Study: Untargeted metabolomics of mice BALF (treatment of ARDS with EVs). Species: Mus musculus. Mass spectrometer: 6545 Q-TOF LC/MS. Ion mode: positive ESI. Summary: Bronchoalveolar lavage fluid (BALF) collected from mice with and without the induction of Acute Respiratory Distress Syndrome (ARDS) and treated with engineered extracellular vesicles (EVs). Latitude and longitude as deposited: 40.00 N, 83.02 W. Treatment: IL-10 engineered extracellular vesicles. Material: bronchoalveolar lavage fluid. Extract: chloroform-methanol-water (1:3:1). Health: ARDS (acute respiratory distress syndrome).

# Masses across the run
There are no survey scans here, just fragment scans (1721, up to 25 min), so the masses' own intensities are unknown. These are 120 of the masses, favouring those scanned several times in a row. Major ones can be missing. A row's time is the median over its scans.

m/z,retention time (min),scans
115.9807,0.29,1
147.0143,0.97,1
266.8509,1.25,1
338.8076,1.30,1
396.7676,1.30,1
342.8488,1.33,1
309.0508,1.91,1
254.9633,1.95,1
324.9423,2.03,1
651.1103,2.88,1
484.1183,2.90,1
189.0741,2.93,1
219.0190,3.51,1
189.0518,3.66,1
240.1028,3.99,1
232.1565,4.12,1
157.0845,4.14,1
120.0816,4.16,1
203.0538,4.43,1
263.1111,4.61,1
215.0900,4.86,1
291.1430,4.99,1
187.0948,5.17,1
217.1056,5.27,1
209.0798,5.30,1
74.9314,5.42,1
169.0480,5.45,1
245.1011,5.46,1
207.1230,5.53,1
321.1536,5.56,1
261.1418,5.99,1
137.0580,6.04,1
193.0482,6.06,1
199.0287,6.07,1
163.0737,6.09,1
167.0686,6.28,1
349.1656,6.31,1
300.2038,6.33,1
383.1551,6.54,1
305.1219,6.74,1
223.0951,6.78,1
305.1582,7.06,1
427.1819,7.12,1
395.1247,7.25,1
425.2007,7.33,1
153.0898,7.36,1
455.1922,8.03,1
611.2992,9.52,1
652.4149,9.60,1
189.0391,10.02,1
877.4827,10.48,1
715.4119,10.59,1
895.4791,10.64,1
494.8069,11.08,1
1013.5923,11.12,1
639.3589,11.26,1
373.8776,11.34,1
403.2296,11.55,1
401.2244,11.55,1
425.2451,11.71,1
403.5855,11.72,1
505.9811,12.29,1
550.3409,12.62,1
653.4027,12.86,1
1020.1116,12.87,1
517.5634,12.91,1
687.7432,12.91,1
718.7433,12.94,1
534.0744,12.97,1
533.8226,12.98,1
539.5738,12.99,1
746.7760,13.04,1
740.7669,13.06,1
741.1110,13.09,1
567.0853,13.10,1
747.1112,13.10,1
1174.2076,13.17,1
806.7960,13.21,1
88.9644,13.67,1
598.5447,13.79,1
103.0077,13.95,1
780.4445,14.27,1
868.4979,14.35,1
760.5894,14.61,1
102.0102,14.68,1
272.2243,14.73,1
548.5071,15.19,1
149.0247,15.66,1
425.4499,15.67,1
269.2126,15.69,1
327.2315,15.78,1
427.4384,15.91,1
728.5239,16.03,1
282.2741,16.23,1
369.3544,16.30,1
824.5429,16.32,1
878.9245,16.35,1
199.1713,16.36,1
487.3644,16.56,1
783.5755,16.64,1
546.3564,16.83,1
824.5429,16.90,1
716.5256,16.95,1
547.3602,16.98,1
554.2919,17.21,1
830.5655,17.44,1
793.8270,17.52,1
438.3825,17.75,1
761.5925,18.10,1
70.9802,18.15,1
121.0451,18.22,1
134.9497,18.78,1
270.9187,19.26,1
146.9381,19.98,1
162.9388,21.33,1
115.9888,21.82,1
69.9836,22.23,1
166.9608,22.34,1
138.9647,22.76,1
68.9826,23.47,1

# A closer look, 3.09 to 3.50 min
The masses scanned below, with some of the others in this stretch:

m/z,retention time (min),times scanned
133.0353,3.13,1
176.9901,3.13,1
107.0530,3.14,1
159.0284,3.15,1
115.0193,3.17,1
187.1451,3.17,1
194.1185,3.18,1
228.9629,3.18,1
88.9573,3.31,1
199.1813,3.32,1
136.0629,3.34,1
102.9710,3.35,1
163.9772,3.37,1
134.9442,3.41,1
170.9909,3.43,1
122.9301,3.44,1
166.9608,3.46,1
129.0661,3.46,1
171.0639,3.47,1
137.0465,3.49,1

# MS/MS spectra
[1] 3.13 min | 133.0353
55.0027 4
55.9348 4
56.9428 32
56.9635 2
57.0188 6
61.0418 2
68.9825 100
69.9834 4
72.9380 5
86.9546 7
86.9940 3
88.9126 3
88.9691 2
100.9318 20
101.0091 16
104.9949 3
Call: Probably not a sample metabolite as such: magnesium adduct ion, MgC3H9O4+. (p = 0.74)

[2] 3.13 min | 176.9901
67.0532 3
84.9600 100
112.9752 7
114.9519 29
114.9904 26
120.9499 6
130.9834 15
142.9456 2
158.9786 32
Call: Likely inorganic or metal-containing ion. (p = 0.80)

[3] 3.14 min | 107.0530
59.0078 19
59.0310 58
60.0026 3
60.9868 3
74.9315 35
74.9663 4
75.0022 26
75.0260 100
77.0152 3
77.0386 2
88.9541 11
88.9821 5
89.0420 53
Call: Ion formula probably C4H11OS+. (p = 0.51).
Assigned peaks:
75.0260: C3H7S+ (loss of CH4O)
89.0420: C4H9S+ (loss of H2O)
Candidates for C4H10OS [M+H]+, with the chance of each:
Methionol, CSCCCO, p=0.35
none of these, p=0.65

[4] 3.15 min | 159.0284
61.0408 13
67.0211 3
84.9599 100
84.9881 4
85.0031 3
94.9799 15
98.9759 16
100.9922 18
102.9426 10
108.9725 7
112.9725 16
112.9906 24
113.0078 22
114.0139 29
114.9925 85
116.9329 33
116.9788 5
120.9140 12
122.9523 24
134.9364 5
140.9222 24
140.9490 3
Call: Likely inorganic or metal-containing ion. (p = 0.65)

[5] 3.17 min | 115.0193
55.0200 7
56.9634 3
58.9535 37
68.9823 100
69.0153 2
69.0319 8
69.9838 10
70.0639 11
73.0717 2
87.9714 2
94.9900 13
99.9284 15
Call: Likely inorganic or metal-containing ion. (p = 0.80)

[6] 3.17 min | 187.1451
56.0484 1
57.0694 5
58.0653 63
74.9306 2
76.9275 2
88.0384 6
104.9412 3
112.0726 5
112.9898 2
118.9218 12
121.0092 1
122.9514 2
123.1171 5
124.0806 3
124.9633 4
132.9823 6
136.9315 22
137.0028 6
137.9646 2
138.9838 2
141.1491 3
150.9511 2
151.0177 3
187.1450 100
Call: Ion formula probably C9H19N2O2+. This spectrum alone may not be enough to confirm it. (p = 0.83).
Assigned peaks:
57.0694: C4H9+
58.0653: C3H8N+
187.1450: C9H19N2O2+ (precursor)
Candidates for C9H18N2O2 [M+H]+, with the chance of each:
2,2,6,6-tetramethyl-4-nitropiperidine, CC1(C)CC([N+](=O)[O-])CC(C)(C)N1, p=0.47
(2,2,6,6-tetramethylpiperidin-4-yl) nitrite, CC1(C)CC(ON=O)CC(C)(C)N1, p=0.03
none of these, p=0.50

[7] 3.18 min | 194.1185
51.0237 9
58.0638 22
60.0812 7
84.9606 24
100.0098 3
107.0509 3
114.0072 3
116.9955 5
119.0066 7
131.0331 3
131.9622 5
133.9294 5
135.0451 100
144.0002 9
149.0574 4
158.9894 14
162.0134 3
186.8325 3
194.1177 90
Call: [M]+ of C11H16NO2; best candidate, uncertain: (4-carboxyphenyl)methyl-trimethylazanium, C[N+](C)(C)Cc1ccc(C(=O)O)cc1. A better scan would help confirm this. (p = 0.53).
Assigned peaks:
51.0237: C4H3+
60.0812: C3H10N+
135.0451: C8H7O2+ (loss of C3H9N)
194.1177: C11H16NO2+ (precursor)
Candidates for C11H16NO2 [M]+, with the chance of each:
(4-carboxyphenyl)methyl-trimethylazanium, C[N+](C)(C)Cc1ccc(C(=O)O)cc1, p=0.53
(3-carboxyphenyl)methyl-trimethylazanium, C[N+](C)(C)Cc1cccc(C(=O)O)c1, p=0.06
none of these, p=0.41

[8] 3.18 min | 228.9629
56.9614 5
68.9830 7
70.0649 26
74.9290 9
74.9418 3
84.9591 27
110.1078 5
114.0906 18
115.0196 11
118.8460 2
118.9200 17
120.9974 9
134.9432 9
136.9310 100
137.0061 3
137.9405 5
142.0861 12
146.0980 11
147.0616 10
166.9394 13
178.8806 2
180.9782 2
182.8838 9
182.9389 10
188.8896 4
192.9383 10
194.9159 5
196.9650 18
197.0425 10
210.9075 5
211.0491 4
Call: Likely inorganic or metal-containing ion. (p = 0.65)

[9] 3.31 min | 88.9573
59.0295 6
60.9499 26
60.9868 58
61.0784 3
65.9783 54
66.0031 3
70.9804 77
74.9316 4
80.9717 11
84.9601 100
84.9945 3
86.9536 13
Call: Likely inorganic or metal-containing ion. (p = 0.80)

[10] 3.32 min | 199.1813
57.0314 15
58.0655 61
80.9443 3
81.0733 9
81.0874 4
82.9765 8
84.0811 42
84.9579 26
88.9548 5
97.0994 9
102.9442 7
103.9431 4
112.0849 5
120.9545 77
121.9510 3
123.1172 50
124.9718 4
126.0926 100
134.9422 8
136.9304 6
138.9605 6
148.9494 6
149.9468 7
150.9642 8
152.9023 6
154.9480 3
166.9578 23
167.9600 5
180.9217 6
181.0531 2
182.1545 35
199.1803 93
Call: [M+H]+ of C11H22N2O; best candidate, uncertain: N-(2,2,6,6-tetramethylpiperidin-4-yl)acetamide, CC(=O)NC1CC(C)(C)NC(C)(C)C1. (p = 0.54).
Assigned peaks:
58.0655: C3H8N+
84.0811: C5H10N+
123.1172: C9H15+ (loss of C2H8N2O)
126.0926: C7H12NO+ (loss of C4H11N)
182.1545: C11H20NO+ (loss of NH3)
199.1803: C11H23N2O+ (precursor)
Candidates for C11H22N2O [M+H]+, with the chance of each:
N-(2,2,6,6-tetramethylpiperidin-4-yl)acetamide, CC(=O)NC1CC(C)(C)NC(C)(C)C1, p=0.54
none of these, p=0.46

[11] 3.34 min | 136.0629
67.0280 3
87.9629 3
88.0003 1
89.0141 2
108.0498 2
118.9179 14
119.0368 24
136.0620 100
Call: The ion is C5H6N5+. (p = 0.91).
Assigned peaks:
119.0368: C5H3N4+ (loss of NH3)
136.0620: C5H6N5+ (precursor)

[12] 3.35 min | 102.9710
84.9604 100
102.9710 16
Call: Likely inorganic or metal-containing ion. (p = 0.80)

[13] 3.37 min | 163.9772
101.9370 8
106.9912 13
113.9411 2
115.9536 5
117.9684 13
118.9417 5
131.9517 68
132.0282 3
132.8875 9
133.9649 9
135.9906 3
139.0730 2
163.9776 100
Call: Likely inorganic or metal-containing ion. A better scan would help confirm this. (p = 0.78)

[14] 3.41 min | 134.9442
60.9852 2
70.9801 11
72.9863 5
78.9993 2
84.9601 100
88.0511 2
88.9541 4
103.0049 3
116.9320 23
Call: Likely inorganic or metal-containing ion. (p = 0.80)

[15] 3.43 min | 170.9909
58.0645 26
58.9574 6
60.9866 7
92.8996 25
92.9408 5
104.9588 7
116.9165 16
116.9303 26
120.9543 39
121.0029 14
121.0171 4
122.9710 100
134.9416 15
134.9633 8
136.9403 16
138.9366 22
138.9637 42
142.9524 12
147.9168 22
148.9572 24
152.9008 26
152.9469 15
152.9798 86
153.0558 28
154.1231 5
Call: Likely inorganic or metal-containing ion. (p = 0.65)

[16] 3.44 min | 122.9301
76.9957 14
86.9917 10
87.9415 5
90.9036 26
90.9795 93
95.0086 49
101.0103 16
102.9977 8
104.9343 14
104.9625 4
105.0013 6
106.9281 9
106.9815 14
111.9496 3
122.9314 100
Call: Likely inorganic or metal-containing ion. (p = 0.80)

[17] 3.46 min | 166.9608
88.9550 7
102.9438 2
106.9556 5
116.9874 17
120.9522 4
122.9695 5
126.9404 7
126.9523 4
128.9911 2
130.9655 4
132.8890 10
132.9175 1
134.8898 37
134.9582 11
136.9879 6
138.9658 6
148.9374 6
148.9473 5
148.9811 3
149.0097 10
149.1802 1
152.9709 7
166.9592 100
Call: Likely inorganic or metal-containing ion. (p = 0.65)

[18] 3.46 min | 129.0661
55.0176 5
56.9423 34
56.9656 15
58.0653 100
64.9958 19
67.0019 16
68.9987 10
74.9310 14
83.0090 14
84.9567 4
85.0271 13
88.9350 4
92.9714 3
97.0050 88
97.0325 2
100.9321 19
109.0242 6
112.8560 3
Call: Likely formula C5H8N2O2 ([M+H]+, ion C5H9N2O2+). Some main peaks are unassigned, so the spectrum may be mixed.

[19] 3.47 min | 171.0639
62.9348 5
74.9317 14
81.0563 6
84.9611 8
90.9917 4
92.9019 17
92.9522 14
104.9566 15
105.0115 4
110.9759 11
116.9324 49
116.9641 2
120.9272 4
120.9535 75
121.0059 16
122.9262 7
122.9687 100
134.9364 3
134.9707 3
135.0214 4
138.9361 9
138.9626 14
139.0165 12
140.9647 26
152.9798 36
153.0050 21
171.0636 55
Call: Likely inorganic or metal-containing ion. (p = 0.80)

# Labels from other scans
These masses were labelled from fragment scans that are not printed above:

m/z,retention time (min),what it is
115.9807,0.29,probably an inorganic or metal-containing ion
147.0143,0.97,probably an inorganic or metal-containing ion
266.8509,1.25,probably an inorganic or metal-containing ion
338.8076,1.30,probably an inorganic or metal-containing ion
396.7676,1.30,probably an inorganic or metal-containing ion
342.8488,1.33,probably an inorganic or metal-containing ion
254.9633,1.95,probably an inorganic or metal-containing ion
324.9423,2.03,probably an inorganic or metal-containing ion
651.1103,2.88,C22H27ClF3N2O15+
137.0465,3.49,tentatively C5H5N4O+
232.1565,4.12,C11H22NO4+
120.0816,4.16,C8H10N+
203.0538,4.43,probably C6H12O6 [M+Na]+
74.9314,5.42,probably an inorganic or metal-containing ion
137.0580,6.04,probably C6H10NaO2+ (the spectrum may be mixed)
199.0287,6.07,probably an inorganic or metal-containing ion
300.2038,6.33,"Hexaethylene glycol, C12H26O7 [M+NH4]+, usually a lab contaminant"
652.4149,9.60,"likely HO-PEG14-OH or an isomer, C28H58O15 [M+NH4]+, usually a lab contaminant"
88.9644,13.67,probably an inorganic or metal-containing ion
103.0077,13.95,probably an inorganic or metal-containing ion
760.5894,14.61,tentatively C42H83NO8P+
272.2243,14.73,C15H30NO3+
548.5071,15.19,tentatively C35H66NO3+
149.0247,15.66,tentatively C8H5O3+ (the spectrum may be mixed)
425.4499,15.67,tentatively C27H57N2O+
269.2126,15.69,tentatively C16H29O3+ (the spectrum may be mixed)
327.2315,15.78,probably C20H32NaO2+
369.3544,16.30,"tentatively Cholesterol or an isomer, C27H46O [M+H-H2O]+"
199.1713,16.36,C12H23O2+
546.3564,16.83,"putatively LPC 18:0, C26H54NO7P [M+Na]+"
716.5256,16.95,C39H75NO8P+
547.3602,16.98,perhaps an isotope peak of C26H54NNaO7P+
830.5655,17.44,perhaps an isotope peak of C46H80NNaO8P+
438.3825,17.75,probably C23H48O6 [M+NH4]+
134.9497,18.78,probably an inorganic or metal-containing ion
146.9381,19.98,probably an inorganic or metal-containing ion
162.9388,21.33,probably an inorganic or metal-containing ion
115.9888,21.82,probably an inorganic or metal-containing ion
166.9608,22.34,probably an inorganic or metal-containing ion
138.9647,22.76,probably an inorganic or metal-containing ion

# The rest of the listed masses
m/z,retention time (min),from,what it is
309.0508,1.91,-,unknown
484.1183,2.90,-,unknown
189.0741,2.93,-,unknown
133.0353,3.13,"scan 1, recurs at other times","probably a magnesium adduct ion (perhaps background, or a peak's tail)"
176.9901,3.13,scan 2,probably an inorganic or metal-containing ion
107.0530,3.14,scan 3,tentatively C4H11OS+
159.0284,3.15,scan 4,probably an inorganic or metal-containing ion
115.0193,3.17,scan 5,probably an inorganic or metal-containing ion
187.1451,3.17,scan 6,tentatively C9H19N2O2+
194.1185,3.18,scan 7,"tentatively (4-carboxyphenyl)methyl-trimethylazanium, C11H16NO2 [M]+, usually a lab contaminant"
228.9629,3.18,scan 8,probably an inorganic or metal-containing ion
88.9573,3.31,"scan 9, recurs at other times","probably an inorganic or metal-containing ion (perhaps background, or a peak's tail)"
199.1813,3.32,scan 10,"tentatively N-(2,2,6,6-tetramethylpiperidin-4-yl)acetamide, C11H22N2O [M+H]+, usually a lab contaminant"
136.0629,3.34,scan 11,C5H6N5+
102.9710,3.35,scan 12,probably an inorganic or metal-containing ion
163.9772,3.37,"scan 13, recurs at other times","probably an inorganic or metal-containing ion (perhaps background, or a peak's tail)"
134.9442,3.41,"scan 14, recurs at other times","probably an inorganic or metal-containing ion (perhaps background, or a peak's tail)"
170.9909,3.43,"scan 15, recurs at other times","probably an inorganic or metal-containing ion (perhaps background, or a peak's tail)"
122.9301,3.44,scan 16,probably an inorganic or metal-containing ion
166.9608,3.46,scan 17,probably an inorganic or metal-containing ion
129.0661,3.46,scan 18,probably C5H8N2O2 [M+H]+ (the spectrum may be mixed)
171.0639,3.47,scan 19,probably an inorganic or metal-containing ion
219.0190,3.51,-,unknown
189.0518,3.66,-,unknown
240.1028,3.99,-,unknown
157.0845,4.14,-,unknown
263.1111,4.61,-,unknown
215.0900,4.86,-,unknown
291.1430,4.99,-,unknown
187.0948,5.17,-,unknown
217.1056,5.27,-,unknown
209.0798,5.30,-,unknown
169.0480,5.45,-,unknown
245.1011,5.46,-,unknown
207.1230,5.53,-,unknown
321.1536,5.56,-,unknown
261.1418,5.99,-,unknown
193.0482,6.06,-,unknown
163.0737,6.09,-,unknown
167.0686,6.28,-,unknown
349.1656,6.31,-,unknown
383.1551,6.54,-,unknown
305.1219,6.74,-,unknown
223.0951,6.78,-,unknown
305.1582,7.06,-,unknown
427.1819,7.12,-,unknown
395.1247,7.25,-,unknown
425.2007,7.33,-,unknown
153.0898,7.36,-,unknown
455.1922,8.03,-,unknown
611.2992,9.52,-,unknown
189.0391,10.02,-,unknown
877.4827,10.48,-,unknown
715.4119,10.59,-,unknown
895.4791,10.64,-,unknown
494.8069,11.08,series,"probably an ethoxylated polymer, in a series with steps of C2H4O"
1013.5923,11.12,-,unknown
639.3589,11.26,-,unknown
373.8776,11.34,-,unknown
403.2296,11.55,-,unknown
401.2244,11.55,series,"probably an ethoxylated polymer, in a series with steps of C2H4O"
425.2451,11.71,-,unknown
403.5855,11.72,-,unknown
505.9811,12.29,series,"probably an ethoxylated polymer, in a series with steps of C2H4O"
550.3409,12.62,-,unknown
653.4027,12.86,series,"probably an ethoxylated polymer, in a series with steps of C2H4O"
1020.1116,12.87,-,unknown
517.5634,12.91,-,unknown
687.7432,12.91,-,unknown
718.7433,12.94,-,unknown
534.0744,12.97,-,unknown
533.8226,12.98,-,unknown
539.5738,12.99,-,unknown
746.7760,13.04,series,"probably an ethoxylated polymer, in a series with steps of C2H4O"
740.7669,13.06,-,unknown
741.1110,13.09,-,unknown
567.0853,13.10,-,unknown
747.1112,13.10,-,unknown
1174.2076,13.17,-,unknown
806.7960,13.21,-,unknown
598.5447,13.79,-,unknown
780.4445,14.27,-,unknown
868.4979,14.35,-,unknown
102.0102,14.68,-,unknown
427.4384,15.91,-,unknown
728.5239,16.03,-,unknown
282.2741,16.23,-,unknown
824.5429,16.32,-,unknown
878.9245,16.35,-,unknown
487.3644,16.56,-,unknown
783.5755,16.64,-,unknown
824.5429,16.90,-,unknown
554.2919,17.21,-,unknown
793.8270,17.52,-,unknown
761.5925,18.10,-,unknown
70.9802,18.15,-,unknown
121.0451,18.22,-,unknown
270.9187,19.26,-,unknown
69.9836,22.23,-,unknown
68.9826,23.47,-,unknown